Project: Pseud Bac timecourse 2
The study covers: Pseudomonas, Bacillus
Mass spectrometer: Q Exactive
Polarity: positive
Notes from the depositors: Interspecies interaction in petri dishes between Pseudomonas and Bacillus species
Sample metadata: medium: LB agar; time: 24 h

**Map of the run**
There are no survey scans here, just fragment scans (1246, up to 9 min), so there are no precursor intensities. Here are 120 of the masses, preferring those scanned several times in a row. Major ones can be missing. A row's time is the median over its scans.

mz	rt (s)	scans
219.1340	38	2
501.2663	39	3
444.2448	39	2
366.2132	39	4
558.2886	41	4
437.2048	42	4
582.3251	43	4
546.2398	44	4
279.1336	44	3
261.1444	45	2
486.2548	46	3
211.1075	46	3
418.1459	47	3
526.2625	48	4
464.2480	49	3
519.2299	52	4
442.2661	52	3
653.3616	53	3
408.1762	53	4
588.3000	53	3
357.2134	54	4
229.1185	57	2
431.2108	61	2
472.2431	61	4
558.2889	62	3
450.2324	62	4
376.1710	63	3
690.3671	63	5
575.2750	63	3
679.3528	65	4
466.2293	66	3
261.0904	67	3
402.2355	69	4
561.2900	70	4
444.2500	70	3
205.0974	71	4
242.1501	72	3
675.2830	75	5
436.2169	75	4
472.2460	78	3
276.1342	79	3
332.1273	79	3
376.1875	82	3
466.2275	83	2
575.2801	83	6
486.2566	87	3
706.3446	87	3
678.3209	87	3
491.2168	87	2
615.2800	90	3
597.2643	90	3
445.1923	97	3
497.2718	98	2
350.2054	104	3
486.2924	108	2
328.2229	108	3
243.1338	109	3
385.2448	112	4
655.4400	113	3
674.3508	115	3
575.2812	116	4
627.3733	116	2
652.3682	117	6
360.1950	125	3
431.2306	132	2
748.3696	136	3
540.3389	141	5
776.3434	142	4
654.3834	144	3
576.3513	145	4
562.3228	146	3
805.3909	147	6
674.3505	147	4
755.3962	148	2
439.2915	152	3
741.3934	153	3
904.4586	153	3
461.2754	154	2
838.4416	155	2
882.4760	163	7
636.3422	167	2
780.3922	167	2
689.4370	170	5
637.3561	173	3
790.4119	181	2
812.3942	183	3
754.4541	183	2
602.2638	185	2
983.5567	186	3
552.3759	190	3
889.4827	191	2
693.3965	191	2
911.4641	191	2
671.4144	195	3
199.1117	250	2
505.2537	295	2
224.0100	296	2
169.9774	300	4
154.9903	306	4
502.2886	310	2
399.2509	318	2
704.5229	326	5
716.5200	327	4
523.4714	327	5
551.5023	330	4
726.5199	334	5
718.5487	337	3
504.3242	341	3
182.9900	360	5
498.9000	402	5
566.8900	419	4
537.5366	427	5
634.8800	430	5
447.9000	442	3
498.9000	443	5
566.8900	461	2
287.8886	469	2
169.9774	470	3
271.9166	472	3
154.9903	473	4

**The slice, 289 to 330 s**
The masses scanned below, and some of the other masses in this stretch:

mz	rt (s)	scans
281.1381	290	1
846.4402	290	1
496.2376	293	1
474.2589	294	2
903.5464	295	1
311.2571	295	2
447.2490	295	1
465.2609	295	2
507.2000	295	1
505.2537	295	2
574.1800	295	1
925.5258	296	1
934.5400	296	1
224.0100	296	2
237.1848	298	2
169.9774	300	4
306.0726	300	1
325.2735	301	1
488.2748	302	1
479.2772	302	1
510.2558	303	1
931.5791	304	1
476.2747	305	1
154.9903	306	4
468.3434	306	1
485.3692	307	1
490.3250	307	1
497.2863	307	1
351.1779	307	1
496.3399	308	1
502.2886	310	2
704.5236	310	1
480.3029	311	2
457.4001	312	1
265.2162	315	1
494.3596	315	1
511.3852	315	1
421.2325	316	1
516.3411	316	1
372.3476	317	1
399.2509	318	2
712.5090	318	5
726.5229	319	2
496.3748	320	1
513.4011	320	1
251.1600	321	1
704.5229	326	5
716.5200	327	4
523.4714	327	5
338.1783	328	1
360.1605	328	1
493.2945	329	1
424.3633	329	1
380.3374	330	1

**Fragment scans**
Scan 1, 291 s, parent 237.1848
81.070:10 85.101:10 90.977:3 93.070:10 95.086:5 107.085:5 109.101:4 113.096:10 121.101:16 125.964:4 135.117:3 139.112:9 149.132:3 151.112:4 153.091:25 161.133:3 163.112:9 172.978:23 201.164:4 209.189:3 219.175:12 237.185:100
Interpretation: The ion is C15H25O2+. Confidence 1.00.
Peak assignments: 81.070: C6H9+; 85.101: C6H13+; 93.070: C7H9+; 95.086: C7H11+; 107.085: C8H11+; 109.101: C8H13+; 113.096: C7H13O+; 121.101: C9H13+; 135.117: C10H15+; 139.112: C9H15O+; 149.132: C11H17+; 151.112: C10H15O+; 153.091: C9H13O2+; 161.133: C12H17+; 163.112: C11H15O+; 201.164: C15H21+; 209.189: C14H25O+; 219.175: C15H23O+; 237.185: C15H25O2+ precursor

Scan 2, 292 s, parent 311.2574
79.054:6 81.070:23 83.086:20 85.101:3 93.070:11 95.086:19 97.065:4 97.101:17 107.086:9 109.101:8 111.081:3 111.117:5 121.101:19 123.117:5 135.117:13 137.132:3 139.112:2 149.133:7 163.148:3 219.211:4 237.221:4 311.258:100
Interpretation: The ion is C19H35O3+. Confidence 1.00.
Peak assignments: 79.054: C6H7+; 81.070: C6H9+; 83.086: C6H11+; 85.101: C6H13+; 93.070: C7H9+; 95.086: C7H11+; 97.065: C6H9O+; 97.101: C7H13+; 107.086: C8H11+; 109.101: C8H13+; 111.081: C7H11O+; 111.117: C8H15+; 121.101: C9H13+; 123.117: C9H15+; 135.117: C10H15+; 137.132: C10H17+; 139.112: C9H15O+; 149.133: C11H17+; 163.148: C12H19+; 219.211: C16H27+; 237.221: C16H29O+; 311.258: C19H35O3+ precursor

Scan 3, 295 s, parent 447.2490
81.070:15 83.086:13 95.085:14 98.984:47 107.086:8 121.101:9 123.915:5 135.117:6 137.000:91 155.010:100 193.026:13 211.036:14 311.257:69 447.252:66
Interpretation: Tentative formulas, best first: C20H41NaO7P+ 0.22. Low-mass fragments fit 135.117 C10H15+, 121.101 C9H13+, 107.086 C8H11+, 95.085 C7H11+, 83.086 C6H11+, 81.070 C6H9+.

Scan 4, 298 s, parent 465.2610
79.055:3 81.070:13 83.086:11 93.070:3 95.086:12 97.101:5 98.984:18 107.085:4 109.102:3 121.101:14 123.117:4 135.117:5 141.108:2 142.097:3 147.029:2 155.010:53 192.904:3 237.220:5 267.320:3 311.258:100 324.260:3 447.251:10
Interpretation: A weak lead: LPG 16:1, C22H43O9P, [M+H-H2O]+. Confidence 0.59.
Peak assignments: 81.070: C6H9+; 83.086: C6H11+; 95.086: C7H11+; 97.101: C7H13+; 98.984: H4O4P+; 107.085: C8H11+; 121.101: C9H13+; 123.117: C9H15+; 135.117: C10H15+; 155.010: C3H8O5P+; 311.258: C19H35O3+; 447.251: C22H40O7P+

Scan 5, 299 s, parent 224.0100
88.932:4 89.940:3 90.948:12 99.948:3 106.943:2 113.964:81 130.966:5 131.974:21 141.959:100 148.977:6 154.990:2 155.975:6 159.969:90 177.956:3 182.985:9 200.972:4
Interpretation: Likely inorganic or metal-containing ion. Confidence 0.80.

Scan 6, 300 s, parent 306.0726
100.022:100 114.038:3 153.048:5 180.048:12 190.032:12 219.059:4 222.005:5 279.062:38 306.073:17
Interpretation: Likely formula C14H15N3OS2 ([M+H]+, ion C14H16N3OS2+). Confidence 0.74.
Structure candidates for C14H15N3OS2 [M+H]+, most likely first: CN1C(C#N)CSC1C1CSC(c2ccccc2O)=N1 (in silico): 16%; other: 84%
Peak assignments: 100.022: C4H6NS+; 153.048: C7H9N2S+; 180.048: C9H10NOS+; 190.032: C10H8NOS+; 219.059: C11H11N2OS+; 222.005: C10H8NOS2+; 279.062: C13H15N2OS2+; 306.073: C14H16N3OS2+ precursor

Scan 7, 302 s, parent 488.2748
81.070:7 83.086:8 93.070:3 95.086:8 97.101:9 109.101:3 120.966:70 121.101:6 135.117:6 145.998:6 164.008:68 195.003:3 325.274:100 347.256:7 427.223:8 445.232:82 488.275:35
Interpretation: Likely formula C22H44NO7P ([M+Na]+, ion C22H44NNaO7P+). Confidence 0.98.
Peak assignments: 81.070: C6H9+; 83.086: C6H11+; 95.086: C7H11+; 97.101: C7H13+; 121.101: C9H13+; 135.117: C10H15+; 145.998: C2H6NNaO3P+; 164.008: C2H8NNaO4P+; 325.274: C20H37O3+; 347.256: C20H36NaO3+; 427.223: C20H37NaO6P+; 445.232: C20H39NaO7P+; 488.275: C22H44NNaO7P+ precursor

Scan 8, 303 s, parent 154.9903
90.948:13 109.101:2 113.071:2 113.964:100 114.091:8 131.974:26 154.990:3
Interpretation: Likely inorganic or metal-containing ion. Confidence 0.80.

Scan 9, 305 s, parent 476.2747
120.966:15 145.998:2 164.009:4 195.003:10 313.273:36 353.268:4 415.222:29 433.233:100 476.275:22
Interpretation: Lipid LPE 16:0 (C21H44NO7P, [M+Na]+), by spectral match. The spectrum gives chain length, not branching or attachment site.
Peak assignments: 145.998: C2H6NNaO3P+; 164.009: C2H8NNaO4P+; 195.003: C3H9NaO6P+; 313.273: C19H37O3+; 353.268: C19H38NaO4+; 415.222: C19H37NaO6P+; 433.233: C19H39NaO7P+; 476.275: C21H44NNaO7P+ precursor

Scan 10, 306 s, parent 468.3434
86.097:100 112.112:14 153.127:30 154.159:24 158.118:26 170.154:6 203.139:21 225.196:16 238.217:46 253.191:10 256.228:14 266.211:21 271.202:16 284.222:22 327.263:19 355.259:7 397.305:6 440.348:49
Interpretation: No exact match. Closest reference: Xefoampeptide B, CCCCCCCC1CC(=O)NC(CC(C)C)C(=O)NC(CC(C)C)C(=O)NC(C(C)C)C(=O)O1 ([M+H]+ 496.3745), shifted by -28.0313 (-C2H4). Likely C25H45N3O5, observed as [M+H]+. The formula is firmer than the structure.
Peak assignments: 112.112: C7H14N+; 153.127: C10H17O+; 154.159: C10H20N+; 158.118: C8H16NO2+; 170.154: C10H20NO+; 203.139: C9H19N2O3+; 225.196: C13H25N2O+; 238.217: C15H28NO+; 253.191: C14H25N2O2+; 256.228: C15H30NO2+; 266.211: C16H28NO2+; 271.202: C14H27N2O3+; 284.222: C16H30NO3+; 327.263: C18H35N2O3+; 355.259: C19H35N2O4+; 397.305: C22H41N2O4+; 440.348: C24H46N3O4+

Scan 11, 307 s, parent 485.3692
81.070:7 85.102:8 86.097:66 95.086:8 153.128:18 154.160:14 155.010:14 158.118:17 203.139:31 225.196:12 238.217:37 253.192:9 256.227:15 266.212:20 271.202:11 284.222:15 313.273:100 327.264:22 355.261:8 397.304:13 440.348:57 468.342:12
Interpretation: Comes out with scan 10, and the two masses fit one molecule, C25H45N3O5, as [M+H]+ there and [M+NH4]+ here. So this ion is probably C25H49N4O5+.
Peak assignments: 81.070: C6H9+; 85.102: C6H13+; 86.097: C5H12N+; 95.086: C7H11+; 153.128: C10H17O+; 154.160: C10H20N+; 158.118: C8H16NO2+; 203.139: C9H19N2O3+; 225.196: C13H25N2O+; 238.217: C15H28NO+; 253.192: C14H25N2O2+; 256.227: C15H30NO2+; 266.212: C16H28NO2+; 271.202: C14H27N2O3+; 284.222: C16H30NO3+; 313.273: C19H37O3+; 327.264: C18H35N2O3+; 355.261: C19H35N2O4+; 440.348: C24H46N3O4+; 468.342: C25H46N3O5+

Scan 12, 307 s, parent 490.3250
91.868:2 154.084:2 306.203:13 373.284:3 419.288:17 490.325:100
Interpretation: Appears at about the same time as scan 10, and together they fit one molecule, C25H45N3O5, as [M+H]+ there and [M+Na]+ here. That would make the ion C25H45N3NaO5+.
Peak assignments: 154.084: C6H13NNaO2+; 419.288: C22H40N2NaO4+; 490.325: C25H45N3NaO5+ precursor

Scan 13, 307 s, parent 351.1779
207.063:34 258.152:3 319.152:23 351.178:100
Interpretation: Best ion formula, uncertain: C17H28NaO6+. Confidence 0.71.
Peak assignments: 207.063: C9H12NaO4+; 319.152: C16H24NaO5+; 351.178: C17H28NaO6+ precursor

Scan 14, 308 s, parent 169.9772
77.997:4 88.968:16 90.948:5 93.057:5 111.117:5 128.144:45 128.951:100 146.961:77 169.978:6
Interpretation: Likely inorganic or metal-containing ion. Confidence 0.80.

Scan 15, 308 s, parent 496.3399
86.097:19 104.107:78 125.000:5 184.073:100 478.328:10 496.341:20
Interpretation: [M+H]+ of LPC 16:0, C24H50NO7P (rule-based lipid annotation). Branching and the place of the chain on the backbone are not determined.
Peak assignments: 86.097: C5H12N+; 104.107: C5H14NO+; 125.000: C2H6O4P+; 184.073: C5H15NO4P+; 478.328: C24H49NO6P+; 496.341: C24H51NO7P+ precursor

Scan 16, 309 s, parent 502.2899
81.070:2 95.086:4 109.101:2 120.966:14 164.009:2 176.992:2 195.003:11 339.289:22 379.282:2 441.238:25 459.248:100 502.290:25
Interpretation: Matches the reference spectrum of LPE 18:1: C23H46NO7P, ion [M+Na]+.
Peak assignments: 164.009: C2H8NNaO4P+; 176.992: C3H7NaO5P+; 195.003: C3H9NaO6P+; 339.289: C21H39O3+; 379.282: C21H40NaO4+; 441.238: C21H39NaO6P+; 459.248: C21H41NaO7P+; 502.290: C23H46NNaO7P+ precursor

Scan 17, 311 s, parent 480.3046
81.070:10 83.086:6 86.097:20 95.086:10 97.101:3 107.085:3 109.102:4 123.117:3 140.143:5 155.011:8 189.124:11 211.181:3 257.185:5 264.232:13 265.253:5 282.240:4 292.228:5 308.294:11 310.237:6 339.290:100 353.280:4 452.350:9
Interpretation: Tentative formulas, best first: C23H43N3NaO6+ 0.09. Low-mass fragments fit 140.143 C9H18N+, 95.086 C7H11+, 86.097 C5H12N+, 83.086 C6H11+, 81.070 C6H9+. Possible markers: 86.097 (leucine or isoleucine immonium).

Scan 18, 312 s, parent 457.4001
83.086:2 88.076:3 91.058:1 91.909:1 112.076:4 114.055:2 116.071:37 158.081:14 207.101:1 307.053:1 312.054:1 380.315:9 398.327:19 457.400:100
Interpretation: The ion is C26H53N2O4+. Confidence 0.99.
Peak assignments: 83.086: C6H11+; 88.076: C4H10NO+; 112.076: C6H10NO+; 114.055: C5H8NO2+; 116.071: C5H10NO2+; 158.081: C7H12NO3+; 380.315: C23H42NO3+; 398.327: C23H44NO4+; 457.400: C26H53N2O4+ precursor

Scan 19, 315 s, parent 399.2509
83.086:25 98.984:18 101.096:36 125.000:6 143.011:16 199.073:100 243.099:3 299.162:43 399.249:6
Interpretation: Level 2: Tri(butoxyethyl)phosphate | C18H39O7P | [M+H]+ | O(CCCC)CCOP(=O)(OCCOCCCC)OCCOCCCC.
Peak assignments: 83.086: C6H11+; 98.984: H4O4P+; 101.096: C6H13O+; 125.000: C2H6O4P+; 143.011: C2H8O5P+; 199.073: C6H16O5P+; 243.099: C8H20O6P+; 299.162: C12H28O6P+; 399.249: C18H40O7P+ precursor

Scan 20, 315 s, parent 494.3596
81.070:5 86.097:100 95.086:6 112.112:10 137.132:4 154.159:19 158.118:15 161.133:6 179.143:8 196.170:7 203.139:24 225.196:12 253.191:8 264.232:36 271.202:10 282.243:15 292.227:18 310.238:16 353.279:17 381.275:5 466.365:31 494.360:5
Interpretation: Likely formula C27H47N3O5 ([M+H]+, ion C27H48N3O5+). Confidence 0.81.
Peak assignments: 81.070: C6H9+; 86.097: C5H12N+; 95.086: C7H11+; 112.112: C7H14N+; 154.159: C10H20N+; 158.118: C8H16NO2+; 161.133: C12H17+; 179.143: C12H19O+; 196.170: C12H22NO+; 203.139: C9H19N2O3+; 225.196: C13H25N2O+; 253.191: C14H25N2O2+; 264.232: C17H30NO+; 271.202: C14H27N2O3+; 282.243: C17H32NO2+; 292.227: C18H30NO2+; 310.238: C18H32NO3+; 353.279: C20H37N2O3+; 381.275: C21H37N2O4+; 466.365: C26H48N3O4+; 494.360: C27H48N3O5+ precursor

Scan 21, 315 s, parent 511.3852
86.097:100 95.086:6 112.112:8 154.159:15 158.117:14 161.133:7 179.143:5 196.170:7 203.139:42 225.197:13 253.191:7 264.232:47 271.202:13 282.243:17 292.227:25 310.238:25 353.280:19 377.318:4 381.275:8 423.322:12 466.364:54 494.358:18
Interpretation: Comes out with scan 20, and the two masses fit one molecule, C27H47N3O5, as [M+H]+ there and [M+NH4]+ here. The ion is then C27H51N4O5+.
Peak assignments: 86.097: C5H12N+; 95.086: C7H11+; 112.112: C7H14N+; 154.159: C10H20N+; 158.117: C8H16NO2+; 161.133: C12H17+; 179.143: C12H19O+; 196.170: C12H22NO+; 203.139: C9H19N2O3+; 225.197: C13H25N2O+; 253.191: C14H25N2O2+; 264.232: C17H30NO+; 271.202: C14H27N2O3+; 282.243: C17H32NO2+; 292.227: C18H30NO2+; 310.238: C18H32NO3+; 353.280: C20H37N2O3+; 377.318: C23H41N2O2+; 381.275: C21H37N2O4+; 423.322: C24H43N2O4+; 466.364: C26H48N3O4+; 494.358: C27H48N3O5+

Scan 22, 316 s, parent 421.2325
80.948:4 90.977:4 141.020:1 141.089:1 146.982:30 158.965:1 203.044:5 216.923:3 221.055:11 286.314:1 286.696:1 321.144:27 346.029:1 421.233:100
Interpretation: Appears at about the same time as scan 19, and together they fit one molecule, C18H39O7P, as [M+H]+ there and [M+Na]+ here. The ion is then C18H39NaO7P+.
Structure candidates for C18H39O7P [M+Na]+, most likely first: Tri(butoxyethyl)phosphate, CCCCOCCOP(=O)(OCCOCCCC)OCCOCCCC: 17%; other: 83%
Peak assignments: 146.982: C2H5NaO4P+; 203.044: C6H13NaO4P+; 221.055: C6H15NaO5P+; 321.144: C12H27NaO6P+; 421.233: C18H39NaO7P+ precursor

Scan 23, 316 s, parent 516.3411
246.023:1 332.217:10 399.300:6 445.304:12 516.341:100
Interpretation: Comes out with scan 20, and the two masses fit one molecule, C27H47N3O5, as [M+H]+ there and [M+Na]+ here. That would make the ion C27H47N3NaO5+.

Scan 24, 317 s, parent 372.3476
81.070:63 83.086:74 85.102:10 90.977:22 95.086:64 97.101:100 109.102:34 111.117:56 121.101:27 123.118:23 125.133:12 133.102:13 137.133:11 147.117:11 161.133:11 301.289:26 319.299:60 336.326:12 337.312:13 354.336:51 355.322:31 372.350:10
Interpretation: The ion is C22H46NO3+. Confidence 1.00.
Peak assignments: 81.070: C6H9+; 83.086: C6H11+; 85.102: C6H13+; 95.086: C7H11+; 97.101: C7H13+; 109.102: C8H13+; 111.117: C8H15+; 121.101: C9H13+; 123.118: C9H15+; 125.133: C9H17+; 133.102: C10H13+; 137.133: C10H17+; 147.117: C11H15+; 161.133: C12H17+; 301.289: C22H37+; 319.299: C22H39O+; 336.326: C22H42NO+; 337.312: C22H41O2+; 354.336: C22H44NO2+; 355.322: C22H43O3+; 372.350: C22H46NO3+ precursor

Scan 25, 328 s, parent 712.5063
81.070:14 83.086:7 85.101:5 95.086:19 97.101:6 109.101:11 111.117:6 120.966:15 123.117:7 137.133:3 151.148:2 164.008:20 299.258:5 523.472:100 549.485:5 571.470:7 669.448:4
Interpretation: Low-mass fragments fit 123.117 C9H15+, 111.117 C8H15+, 109.101 C8H13+, 97.101 C7H13+, 95.086 C7H11+, 85.101 C6H13+, 83.086 C6H11+, 81.070 C6H9+.

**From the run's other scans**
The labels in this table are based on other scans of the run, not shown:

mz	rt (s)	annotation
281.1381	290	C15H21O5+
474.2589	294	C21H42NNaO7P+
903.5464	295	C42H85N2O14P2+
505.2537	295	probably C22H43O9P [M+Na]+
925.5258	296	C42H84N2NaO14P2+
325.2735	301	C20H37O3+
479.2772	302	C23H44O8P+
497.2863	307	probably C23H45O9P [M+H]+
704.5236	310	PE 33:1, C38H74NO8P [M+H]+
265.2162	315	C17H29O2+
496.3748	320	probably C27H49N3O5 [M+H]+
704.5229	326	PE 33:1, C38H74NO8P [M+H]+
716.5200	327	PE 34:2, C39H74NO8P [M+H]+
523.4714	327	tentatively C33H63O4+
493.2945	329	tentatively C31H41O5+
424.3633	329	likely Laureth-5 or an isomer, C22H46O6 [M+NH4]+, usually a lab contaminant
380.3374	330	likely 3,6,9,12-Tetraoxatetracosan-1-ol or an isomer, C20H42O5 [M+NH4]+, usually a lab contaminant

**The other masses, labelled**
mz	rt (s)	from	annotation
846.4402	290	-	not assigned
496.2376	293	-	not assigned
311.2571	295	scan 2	C19H35O3+
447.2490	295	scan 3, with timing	probably [M+H-2H2O]+ of the molecule that gives 465.2609 (tentatively LPG 16:1)
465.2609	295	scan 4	tentatively LPG 16:1, C22H43O9P [M+H-H2O]+
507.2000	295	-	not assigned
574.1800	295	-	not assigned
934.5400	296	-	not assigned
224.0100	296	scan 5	probably an inorganic or metal-containing ion
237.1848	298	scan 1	C15H25O2+
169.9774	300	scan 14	probably an inorganic or metal-containing ion
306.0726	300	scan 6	probably C14H15N3OS2 [M+H]+
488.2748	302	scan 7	probably C22H44NO7P [M+Na]+
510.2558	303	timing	probably [M+2Na-H]+ of the molecule that gives 488.2748 (C22H44NO7P)
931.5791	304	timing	probably [2M+H]+ of the molecule that gives 488.2748 (C22H44NO7P)
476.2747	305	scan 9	putatively LPE 16:0, C21H44NO7P [M+Na]+
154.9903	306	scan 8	probably an inorganic or metal-containing ion
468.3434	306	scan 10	probably C25H45N3O5 [M+H]+
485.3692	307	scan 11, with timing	probably [M+NH4]+ of the molecule that gives 468.3434 (C25H45N3O5)
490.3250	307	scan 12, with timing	probably [M+Na]+ of the molecule that gives 468.3434 (C25H45N3O5)
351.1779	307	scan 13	tentatively C17H28NaO6+
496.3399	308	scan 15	LPC 16:0, C24H50NO7P [M+H]+
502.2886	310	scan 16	putatively LPE 18:1, C23H46NO7P [M+Na]+
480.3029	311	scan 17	not assigned
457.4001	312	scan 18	C26H53N2O4+
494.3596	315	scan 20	probably C27H47N3O5 [M+H]+
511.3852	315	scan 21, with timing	probably [M+NH4]+ of the molecule that gives 494.3596 (C27H47N3O5)
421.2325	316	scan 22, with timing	probably [M+Na]+ of the molecule that gives 399.2509 (putatively Tri(butoxyethyl)phosphate), usually a lab contaminant
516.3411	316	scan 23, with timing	probably [M+Na]+ of the molecule that gives 494.3596 (C27H47N3O5)
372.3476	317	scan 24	C22H46NO3+
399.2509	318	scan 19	putatively Tri(butoxyethyl)phosphate, C18H39O7P [M+H]+, usually a lab contaminant
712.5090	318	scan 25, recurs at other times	not assigned (perhaps background, or a peak's tail)
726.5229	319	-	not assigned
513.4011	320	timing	probably [M+NH4]+ of the molecule that gives 496.3748 (C27H49N3O5)
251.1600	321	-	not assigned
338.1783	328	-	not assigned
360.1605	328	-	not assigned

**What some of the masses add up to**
- At 295 s, 2 masses probably come from one molecule, tentatively LPG 16:1 (C22H43O9P): 465.2609 [M+H-H2O]+ and 447.2490 [M+H-2H2O]+.
- At 302 s, 3 masses probably come from one molecule, C22H44NO7P: 488.2748 [M+Na]+, 510.2558 [M+2Na-H]+ and 931.5791 [2M+H]+.
- At 306 s, 3 masses probably come from one molecule, C25H45N3O5: 468.3434 [M+H]+, 490.3250 [M+Na]+ and 485.3692 [M+NH4]+.
- At 315 s, 3 masses probably come from one molecule, C27H47N3O5: 494.3596 [M+H]+, 516.3411 [M+Na]+ and 511.3852 [M+NH4]+.
- At 318 s, 2 masses probably come from one molecule, putatively Tri(butoxyethyl)phosphate (C18H39O7P), usually a lab contaminant: 399.2509 [M+H]+ and 421.2325 [M+Na]+.
- At 320 s, 2 masses probably come from one molecule, C27H49N3O5: 496.3748 [M+H]+ and 513.4011 [M+NH4]+.